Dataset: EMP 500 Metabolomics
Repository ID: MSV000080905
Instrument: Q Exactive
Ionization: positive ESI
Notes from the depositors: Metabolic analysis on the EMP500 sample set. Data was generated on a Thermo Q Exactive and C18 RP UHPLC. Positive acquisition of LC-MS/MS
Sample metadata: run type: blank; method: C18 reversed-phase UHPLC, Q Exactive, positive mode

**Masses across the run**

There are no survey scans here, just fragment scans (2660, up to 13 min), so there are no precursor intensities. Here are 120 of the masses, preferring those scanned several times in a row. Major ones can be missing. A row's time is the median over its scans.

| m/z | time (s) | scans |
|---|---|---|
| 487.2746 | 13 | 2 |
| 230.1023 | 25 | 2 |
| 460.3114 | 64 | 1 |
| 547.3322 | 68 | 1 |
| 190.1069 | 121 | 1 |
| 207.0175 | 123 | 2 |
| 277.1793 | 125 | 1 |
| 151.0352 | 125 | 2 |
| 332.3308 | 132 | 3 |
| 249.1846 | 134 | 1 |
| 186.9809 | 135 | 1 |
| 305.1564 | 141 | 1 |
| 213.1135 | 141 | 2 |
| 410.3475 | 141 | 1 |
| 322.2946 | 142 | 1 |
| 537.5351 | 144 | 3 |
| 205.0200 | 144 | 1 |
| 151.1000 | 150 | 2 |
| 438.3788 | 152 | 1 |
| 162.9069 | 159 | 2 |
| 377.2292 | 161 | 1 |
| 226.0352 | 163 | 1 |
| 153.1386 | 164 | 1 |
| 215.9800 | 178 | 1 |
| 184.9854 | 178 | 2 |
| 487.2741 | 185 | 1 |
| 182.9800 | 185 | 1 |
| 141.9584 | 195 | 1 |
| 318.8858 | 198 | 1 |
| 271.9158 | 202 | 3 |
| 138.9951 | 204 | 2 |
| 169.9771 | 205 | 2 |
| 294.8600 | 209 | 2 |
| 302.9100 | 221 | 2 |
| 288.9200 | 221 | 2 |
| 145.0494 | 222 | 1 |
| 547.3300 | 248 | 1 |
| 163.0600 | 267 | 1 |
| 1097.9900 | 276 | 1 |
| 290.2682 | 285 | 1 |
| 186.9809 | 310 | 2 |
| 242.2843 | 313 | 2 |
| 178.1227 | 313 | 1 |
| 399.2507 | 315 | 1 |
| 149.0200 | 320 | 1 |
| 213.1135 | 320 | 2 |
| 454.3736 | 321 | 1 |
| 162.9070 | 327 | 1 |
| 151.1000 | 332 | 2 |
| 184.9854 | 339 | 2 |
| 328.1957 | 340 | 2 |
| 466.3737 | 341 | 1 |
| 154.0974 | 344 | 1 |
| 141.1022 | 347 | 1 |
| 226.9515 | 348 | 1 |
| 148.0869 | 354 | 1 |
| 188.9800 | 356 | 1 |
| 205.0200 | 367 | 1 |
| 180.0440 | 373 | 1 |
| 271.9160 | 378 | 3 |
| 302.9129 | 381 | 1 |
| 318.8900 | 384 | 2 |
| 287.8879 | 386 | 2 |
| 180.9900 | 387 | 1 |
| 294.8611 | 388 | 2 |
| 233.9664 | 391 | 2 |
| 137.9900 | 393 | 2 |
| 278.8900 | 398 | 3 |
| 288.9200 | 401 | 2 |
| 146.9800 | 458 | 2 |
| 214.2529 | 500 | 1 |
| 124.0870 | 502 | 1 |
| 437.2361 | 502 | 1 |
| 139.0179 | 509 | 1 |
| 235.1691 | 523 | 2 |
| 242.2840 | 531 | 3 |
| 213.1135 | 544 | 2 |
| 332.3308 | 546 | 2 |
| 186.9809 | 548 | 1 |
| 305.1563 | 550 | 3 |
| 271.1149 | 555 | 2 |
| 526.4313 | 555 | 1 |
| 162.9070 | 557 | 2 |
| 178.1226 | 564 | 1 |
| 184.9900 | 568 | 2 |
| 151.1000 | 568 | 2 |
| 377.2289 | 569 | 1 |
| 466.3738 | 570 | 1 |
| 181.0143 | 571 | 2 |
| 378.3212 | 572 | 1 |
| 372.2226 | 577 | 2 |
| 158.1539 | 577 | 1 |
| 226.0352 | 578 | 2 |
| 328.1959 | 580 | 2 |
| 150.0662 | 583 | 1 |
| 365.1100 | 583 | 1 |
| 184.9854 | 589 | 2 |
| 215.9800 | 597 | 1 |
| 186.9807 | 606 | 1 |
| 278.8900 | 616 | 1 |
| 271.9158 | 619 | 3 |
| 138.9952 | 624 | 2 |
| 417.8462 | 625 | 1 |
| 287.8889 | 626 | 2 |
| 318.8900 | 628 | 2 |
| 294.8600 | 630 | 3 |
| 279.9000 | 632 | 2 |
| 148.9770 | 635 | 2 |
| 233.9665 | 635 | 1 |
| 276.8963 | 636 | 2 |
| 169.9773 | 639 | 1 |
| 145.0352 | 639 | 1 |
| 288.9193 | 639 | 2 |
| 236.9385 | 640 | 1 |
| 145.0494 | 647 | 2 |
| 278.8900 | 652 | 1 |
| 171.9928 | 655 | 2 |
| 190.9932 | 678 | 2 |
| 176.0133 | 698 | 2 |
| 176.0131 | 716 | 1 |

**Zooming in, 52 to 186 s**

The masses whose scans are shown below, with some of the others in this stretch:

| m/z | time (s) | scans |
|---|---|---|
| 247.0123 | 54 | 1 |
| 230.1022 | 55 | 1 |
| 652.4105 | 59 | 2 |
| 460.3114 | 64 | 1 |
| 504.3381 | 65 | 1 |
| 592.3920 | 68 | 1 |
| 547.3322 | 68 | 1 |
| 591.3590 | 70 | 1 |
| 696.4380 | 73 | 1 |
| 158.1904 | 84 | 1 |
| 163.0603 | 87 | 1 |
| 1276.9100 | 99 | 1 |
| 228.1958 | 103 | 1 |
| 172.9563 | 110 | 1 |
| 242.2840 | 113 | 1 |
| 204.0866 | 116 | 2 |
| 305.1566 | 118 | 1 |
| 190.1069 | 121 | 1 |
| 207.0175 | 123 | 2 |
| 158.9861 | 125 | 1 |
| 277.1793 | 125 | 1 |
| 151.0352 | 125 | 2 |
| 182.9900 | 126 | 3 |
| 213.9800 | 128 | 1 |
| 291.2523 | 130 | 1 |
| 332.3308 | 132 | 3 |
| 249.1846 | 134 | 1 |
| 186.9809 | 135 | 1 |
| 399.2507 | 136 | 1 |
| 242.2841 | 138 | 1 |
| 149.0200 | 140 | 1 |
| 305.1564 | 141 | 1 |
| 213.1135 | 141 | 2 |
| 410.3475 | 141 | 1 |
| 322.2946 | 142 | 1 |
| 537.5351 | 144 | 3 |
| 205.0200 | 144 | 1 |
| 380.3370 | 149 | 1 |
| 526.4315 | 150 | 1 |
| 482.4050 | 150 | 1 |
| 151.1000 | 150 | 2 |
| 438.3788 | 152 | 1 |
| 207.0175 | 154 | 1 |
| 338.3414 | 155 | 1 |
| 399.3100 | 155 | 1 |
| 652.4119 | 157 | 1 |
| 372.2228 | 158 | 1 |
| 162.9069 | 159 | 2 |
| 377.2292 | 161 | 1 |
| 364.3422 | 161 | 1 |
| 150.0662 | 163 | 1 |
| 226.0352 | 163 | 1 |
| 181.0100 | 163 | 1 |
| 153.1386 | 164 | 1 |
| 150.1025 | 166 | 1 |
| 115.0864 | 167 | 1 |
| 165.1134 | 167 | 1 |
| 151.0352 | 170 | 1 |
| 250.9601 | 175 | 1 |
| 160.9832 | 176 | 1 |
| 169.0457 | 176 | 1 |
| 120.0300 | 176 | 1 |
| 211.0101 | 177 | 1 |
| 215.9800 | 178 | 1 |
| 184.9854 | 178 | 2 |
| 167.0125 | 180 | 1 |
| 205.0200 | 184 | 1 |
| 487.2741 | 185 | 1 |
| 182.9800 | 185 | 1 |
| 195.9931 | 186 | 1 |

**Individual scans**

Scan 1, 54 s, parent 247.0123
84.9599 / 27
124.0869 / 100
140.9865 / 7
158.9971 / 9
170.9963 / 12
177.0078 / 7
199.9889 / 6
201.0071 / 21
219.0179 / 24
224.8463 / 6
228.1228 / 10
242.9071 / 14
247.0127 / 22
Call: Reads as metal adduct ion. A better scan would help confirm this.

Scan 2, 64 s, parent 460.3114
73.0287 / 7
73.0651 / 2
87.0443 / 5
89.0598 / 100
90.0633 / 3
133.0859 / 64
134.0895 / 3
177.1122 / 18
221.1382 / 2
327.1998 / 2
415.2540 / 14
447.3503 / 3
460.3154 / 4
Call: Tentatively PEG-10EO, CCOCCOCCOCCOCCOCCOCCOCCOCCOCCO (C20H42O10, [M+NH4]+).
Fragment ions:
73.0287: C3H5O2+
87.0443: C4H7O2+
89.0598: C4H9O2+
177.1122: C8H17O4+
415.2540: C18H39O10+
460.3154: precursor
Ranked candidates for C20H42O10 [M+NH4]+:
0.54 PEG-10EO, CCOCCOCCOCCOCCOCCOCCOCCOCCOCCO
0.46 something else

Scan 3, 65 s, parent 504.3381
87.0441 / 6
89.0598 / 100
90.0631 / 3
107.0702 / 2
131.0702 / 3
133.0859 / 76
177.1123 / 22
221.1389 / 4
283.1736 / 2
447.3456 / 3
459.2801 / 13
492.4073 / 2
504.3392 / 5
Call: Tentatively CCOCCOCCOCCOCCOCCOCCOCCOCCOCCOCCO (C22H46O11, [M+NH4]+).
Fragment ions:
87.0441: C4H7O2+
89.0598: C4H9O2+
177.1123: C8H17O4+
459.2801: C20H43O11+
504.3392: precursor
Ranked candidates for C22H46O11 [M+NH4]+:
0.64 CCOCCOCCOCCOCCOCCOCCOCCOCCOCCOCCO
0.03 OCCOCCOCCOCCOCCCCOCCOCCOCCOCCOCCO
0.33 something else

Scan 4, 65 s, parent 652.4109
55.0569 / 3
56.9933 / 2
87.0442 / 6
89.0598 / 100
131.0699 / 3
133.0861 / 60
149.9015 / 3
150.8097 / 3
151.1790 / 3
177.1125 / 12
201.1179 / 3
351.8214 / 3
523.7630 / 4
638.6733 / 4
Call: Likely HO-PEG14-OH, OCCOCCOCCOCCOCCOCCOCCOCCOCCOCCOCCOCCOCCOCCO or a close isomer (C28H58O15, [M+NH4]+). Likely class: Organooxygen compounds.
Fragment ions:
87.0442: C4H7O2+
89.0598: C4H9O2+
177.1125: C8H17O4+
Ranked candidates for C28H58O15 [M+NH4]+:
0.42 HO-PEG14-OH, OCCOCCOCCOCCOCCOCCOCCOCCOCCOCCOCCOCCOCCOCCO
0.58 something else

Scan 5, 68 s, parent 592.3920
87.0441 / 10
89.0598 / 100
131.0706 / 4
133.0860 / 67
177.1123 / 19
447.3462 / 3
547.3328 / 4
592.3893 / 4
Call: C26H58NO13+; most likely C26H54O13 as [M+NH4]+. No structure assigned.
Fragment ions:
87.0441: C4H7O2+
89.0598: C4H9O2+
131.0706: C6H11O3+
177.1123: C8H17O4+
592.3893: precursor
Ranked candidates for C26H54O13 [M+NH4]+:
0.43 CCOCCOCCOCCOCCOCCOCCOCCOCCOCCOCCOCCOCCO
0.05 OCCOCCOCCOCCOCCOCCCCOCCOCCOCCOCCOCCOCCO
0.52 something else

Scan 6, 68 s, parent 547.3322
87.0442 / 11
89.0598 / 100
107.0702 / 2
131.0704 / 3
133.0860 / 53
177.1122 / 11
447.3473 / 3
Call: Likely dodecaethylene glycol, OCCOCCOCCOCCOCCOCCOCCOCCOCCOCCOCCOCCO or a close isomer (C24H50O13, [M+H]+). Likely class: Organooxygen compounds.
Fragment ions:
87.0442: C4H7O2+
89.0598: C4H9O2+
177.1122: C8H17O4+
Ranked candidates for C24H50O13 [M+H]+:
0.42 dodecaethylene glycol, OCCOCCOCCOCCOCCOCCOCCOCCOCCOCCOCCOCCO
0.58 something else

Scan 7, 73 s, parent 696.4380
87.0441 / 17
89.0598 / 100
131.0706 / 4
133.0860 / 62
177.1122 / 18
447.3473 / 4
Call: [M+NH4]+ of C30H62O16, probably HO-PEG15-OH, OCCOCCOCCOCCOCCOCCOCCOCCOCCOCCOCCOCCOCCOCCOCCO.
Fragment ions:
87.0441: C4H7O2+
89.0598: C4H9O2+ (*CCOCCO)
131.0706: C6H11O3+
177.1122: C8H17O4+ (*CCOCCOCCOCCO)
Ranked candidates for C30H62O16 [M+NH4]+:
0.89 HO-PEG15-OH, OCCOCCOCCOCCOCCOCCOCCOCCOCCOCCOCCOCCOCCOCCOCCO
0.11 something else

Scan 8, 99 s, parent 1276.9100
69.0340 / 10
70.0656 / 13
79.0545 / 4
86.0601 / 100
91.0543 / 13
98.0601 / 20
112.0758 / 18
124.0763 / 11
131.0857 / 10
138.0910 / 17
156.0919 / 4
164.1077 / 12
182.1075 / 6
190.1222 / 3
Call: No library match. No confident formula. Small ions: 164.1077 C10H14NO+, 131.0857 C10H11+, 124.0763 C7H10NO+, 91.0543 C7H7+, 86.0601 C4H8NO+, 70.0656 C4H8N+, 69.0340 C4H5O+.

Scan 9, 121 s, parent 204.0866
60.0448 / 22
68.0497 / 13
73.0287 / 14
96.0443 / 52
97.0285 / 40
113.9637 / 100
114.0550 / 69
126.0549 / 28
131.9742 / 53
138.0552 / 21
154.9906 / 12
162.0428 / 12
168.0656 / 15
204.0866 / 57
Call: Best ion formula, uncertain: C8H14NO5+.
Fragment ions:
60.0448: C2H6NO+
68.0497: C4H6N+
73.0287: C3H5O2+
96.0443: C5H6NO+
97.0285: C5H5O2+
114.0550: C5H8NO2+
126.0549: C6H8NO2+
138.0552: C7H8NO2+
168.0656: C8H10NO3+
204.0866: precursor

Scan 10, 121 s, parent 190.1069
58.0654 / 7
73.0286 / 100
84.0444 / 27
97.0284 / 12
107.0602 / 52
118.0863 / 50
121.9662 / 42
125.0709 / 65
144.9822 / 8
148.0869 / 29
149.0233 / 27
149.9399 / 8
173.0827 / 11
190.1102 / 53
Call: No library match. No confident formula. Small ions: 118.0863 C5H12NO2+, 107.0602 C6H7N2+, 84.0444 C4H6NO+, 73.0286 C3H5O2+, 58.0654 C3H8N+. Often a marker: 84.0444 (glutamate or glutamine fragment); isomers are possible.

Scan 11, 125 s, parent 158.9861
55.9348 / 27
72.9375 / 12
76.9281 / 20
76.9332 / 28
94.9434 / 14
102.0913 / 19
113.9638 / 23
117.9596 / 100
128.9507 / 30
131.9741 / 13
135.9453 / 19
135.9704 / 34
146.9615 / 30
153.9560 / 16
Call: Reads as inorganic or metal-containing ion.

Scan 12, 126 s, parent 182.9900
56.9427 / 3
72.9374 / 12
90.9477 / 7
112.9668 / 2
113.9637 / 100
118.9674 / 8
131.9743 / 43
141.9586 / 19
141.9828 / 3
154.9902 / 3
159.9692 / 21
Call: Reads as inorganic or metal-containing ion.

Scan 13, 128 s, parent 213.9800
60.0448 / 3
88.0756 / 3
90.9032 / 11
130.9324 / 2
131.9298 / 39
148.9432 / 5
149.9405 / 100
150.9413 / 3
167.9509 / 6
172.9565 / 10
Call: Reads as inorganic or metal-containing ion.

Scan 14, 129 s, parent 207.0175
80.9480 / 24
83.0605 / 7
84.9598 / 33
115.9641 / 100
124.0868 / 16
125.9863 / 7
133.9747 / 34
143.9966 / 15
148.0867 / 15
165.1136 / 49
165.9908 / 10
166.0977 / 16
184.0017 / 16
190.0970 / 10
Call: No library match. No confident formula. Small ions: 83.0605 C4H7N2+.

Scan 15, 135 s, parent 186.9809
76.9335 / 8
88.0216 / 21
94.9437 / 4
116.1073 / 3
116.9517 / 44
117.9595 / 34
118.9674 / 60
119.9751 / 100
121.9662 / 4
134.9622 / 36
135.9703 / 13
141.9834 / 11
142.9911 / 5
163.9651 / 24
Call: Reads as inorganic or metal-containing ion.

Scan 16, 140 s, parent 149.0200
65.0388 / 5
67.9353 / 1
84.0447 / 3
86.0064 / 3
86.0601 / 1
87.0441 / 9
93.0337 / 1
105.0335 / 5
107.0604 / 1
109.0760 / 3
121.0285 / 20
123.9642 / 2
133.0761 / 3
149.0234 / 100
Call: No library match. No confident formula. Small ions: 65.0388 C5H5+.

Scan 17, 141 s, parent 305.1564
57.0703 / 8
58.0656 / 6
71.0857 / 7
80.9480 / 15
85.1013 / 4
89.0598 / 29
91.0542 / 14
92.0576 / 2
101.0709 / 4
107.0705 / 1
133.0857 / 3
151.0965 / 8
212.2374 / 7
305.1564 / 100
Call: [M+Na]+ of C12H26O7, probably Hexaethylene glycol, OCCOCCOCCOCCOCCOCCO. This ion alone may not settle the call.
Fragment ions:
57.0703: C4H9+
71.0857: C5H11+
85.1013: C6H13+
89.0598: C4H9O2+ (*CCOCCO)
91.0542: C7H7+
107.0705: C4H11O3+ (*OCCOCCO)
151.0965: C6H15O4+ (*OCCOCCOCCO)
305.1564: precursor

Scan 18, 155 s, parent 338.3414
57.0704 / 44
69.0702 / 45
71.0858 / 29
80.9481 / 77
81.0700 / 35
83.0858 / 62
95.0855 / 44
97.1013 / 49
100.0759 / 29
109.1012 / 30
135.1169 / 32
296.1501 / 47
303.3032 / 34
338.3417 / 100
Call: Ion formula C22H44NO+; adduct and structure open.
Fragment ions:
57.0704: C4H9+
69.0702: C5H9+
71.0858: C5H11+
81.0700: C6H9+
83.0858: C6H11+
95.0855: C7H11+
97.1013: C7H13+
100.0759: C5H10NO+
109.1012: C8H13+
135.1169: C10H15+
303.3032: C22H39+
338.3417: precursor

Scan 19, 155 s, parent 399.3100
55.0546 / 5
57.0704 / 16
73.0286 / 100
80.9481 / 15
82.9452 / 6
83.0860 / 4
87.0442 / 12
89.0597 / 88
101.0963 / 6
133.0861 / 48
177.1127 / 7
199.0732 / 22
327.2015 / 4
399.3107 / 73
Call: C21H44NaO5+; most likely C21H44O5 as [M+Na]+. No structure assigned. This ion alone may not settle the call.
Fragment ions:
55.0546: C4H7+
57.0704: C4H9+
73.0286: C3H5O2+
83.0860: C6H11+
87.0442: C4H7O2+
101.0963: C6H13O+
399.3107: precursor

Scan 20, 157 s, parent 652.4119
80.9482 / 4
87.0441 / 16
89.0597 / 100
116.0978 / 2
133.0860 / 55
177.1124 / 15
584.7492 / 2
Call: Likely HO-PEG14-OH, OCCOCCOCCOCCOCCOCCOCCOCCOCCOCCOCCOCCOCCOCCO or a close isomer (C28H58O15, [M+NH4]+). Likely class: Organooxygen compounds.
Fragment ions:
87.0441: C4H7O2+
89.0597: C4H9O2+
177.1124: C8H17O4+
Ranked candidates for C28H58O15 [M+NH4]+:
0.43 HO-PEG14-OH, OCCOCCOCCOCCOCCOCCOCCOCCOCCOCCOCCOCCOCCOCCO
0.57 something else

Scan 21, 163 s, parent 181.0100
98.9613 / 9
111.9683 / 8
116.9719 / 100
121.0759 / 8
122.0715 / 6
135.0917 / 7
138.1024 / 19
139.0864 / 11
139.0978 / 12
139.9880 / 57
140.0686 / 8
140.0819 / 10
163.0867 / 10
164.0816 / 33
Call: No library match. No confident formula.

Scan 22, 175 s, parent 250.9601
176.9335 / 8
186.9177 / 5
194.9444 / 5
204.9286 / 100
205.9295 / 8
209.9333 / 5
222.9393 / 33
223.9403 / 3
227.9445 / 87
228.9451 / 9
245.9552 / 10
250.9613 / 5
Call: Reads as inorganic or metal-containing ion.

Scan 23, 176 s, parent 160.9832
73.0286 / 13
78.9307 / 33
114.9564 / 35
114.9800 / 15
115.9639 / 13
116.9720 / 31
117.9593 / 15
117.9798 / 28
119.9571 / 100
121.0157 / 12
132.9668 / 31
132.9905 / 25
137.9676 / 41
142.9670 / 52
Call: Reads as inorganic or metal-containing ion.

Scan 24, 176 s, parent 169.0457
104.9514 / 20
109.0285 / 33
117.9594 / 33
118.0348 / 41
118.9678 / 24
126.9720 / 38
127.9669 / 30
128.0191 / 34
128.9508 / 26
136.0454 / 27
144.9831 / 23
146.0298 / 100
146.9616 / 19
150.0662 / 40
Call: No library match. No confident formula.

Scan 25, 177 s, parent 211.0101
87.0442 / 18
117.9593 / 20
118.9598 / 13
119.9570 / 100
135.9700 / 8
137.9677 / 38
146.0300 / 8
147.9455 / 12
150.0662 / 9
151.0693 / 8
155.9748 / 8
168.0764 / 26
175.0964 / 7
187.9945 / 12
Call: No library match. No confident formula.

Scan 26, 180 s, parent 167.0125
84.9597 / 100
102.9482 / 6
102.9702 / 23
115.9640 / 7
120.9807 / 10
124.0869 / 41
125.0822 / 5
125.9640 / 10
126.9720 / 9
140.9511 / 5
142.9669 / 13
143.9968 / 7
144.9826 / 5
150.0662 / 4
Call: Reads as inorganic or metal-containing ion.

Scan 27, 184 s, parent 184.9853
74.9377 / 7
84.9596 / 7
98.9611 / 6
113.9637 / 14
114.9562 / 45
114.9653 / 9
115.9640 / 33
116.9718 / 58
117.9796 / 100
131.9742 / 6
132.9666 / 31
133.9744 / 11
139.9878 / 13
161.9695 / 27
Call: Reads as inorganic or metal-containing ion.

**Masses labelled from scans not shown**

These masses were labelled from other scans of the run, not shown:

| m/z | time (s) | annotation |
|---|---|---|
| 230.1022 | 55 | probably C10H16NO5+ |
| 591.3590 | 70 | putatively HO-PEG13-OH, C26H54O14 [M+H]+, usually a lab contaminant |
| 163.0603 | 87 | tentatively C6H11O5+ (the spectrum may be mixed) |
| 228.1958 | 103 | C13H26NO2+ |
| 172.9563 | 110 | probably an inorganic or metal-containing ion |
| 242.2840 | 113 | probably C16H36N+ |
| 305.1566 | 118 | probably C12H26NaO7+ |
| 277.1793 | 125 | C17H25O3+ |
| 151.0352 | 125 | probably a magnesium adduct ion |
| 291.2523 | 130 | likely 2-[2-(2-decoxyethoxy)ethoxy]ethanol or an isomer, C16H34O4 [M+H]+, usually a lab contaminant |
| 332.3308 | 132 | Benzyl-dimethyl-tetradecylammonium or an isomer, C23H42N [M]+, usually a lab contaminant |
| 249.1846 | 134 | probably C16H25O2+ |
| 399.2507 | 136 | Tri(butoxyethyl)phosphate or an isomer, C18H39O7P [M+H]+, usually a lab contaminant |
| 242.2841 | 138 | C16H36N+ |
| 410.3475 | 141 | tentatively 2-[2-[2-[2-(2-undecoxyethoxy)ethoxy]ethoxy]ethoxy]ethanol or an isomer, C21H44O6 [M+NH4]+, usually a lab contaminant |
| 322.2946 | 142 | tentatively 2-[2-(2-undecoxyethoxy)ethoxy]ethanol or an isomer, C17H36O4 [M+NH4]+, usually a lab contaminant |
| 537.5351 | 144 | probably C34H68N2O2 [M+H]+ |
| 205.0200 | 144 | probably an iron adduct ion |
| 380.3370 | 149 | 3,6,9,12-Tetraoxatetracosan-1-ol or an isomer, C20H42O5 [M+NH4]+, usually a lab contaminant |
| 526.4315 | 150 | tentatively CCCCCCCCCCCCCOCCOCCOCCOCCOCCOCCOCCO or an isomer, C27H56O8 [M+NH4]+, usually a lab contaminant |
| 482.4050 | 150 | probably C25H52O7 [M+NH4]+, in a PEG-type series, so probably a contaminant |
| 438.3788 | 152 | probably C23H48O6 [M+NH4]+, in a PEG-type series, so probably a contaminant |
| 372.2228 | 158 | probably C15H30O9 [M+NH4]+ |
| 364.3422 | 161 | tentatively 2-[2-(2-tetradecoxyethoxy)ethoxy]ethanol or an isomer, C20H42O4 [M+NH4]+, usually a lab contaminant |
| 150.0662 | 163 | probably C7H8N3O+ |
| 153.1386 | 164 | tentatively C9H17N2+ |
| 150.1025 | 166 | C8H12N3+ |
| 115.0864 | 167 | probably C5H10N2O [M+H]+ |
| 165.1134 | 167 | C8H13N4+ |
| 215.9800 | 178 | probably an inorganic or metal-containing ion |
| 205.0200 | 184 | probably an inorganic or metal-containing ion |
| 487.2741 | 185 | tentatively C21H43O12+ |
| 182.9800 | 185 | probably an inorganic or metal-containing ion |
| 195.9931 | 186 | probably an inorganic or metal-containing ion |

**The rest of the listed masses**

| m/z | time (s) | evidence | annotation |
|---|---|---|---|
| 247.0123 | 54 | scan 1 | probably a metal adduct ion |
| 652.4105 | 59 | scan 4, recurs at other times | likely HO-PEG14-OH or an isomer, C28H58O15 [M+NH4]+, usually a lab contaminant (perhaps background, or a peak's tail) |
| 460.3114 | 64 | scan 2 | tentatively PEG-10EO, C20H42O10 [M+NH4]+, usually a lab contaminant |
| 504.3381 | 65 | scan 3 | tentatively CCOCCOCCOCCOCCOCCOCCOCCOCCOCCOCCO, C22H46O11 [M+NH4]+, usually a lab contaminant |
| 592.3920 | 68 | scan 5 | probably C26H54O13 [M+NH4]+ |
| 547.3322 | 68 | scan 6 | likely dodecaethylene glycol or an isomer, C24H50O13 [M+H]+, usually a lab contaminant |
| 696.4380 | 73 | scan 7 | likely HO-PEG15-OH, C30H62O16 [M+NH4]+, usually a lab contaminant |
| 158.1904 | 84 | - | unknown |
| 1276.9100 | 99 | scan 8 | unknown |
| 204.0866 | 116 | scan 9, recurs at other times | tentatively C8H14NO5+ (perhaps background, or a peak's tail) |
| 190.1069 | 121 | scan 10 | unknown |
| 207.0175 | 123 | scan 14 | unknown |
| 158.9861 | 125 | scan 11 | probably an inorganic or metal-containing ion |
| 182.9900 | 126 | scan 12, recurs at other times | probably an inorganic or metal-containing ion (perhaps background, or a peak's tail) |
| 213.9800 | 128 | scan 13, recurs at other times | probably an inorganic or metal-containing ion (perhaps background, or a peak's tail) |
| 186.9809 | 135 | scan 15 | probably an inorganic or metal-containing ion |
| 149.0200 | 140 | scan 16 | unknown |
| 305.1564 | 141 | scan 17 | likely Hexaethylene glycol, C12H26O7 [M+Na]+, usually a lab contaminant |
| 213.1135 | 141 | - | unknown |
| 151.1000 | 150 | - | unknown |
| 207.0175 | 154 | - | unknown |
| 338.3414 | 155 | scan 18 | C22H44NO+ |
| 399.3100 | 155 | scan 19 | probably C21H44O5 [M+Na]+ |
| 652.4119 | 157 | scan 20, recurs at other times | likely HO-PEG14-OH or an isomer, C28H58O15 [M+NH4]+, usually a lab contaminant (perhaps background, or a peak's tail) |
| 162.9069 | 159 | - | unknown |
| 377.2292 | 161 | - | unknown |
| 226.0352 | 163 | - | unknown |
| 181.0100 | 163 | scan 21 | unknown |
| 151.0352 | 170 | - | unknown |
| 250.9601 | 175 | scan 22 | probably an inorganic or metal-containing ion |
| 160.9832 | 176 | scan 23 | probably an inorganic or metal-containing ion |
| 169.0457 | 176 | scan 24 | unknown |
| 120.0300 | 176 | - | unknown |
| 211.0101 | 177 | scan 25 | unknown |
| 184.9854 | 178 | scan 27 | probably an inorganic or metal-containing ion |
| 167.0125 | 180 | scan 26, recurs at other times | probably an inorganic or metal-containing ion (perhaps background, or a peak's tail) |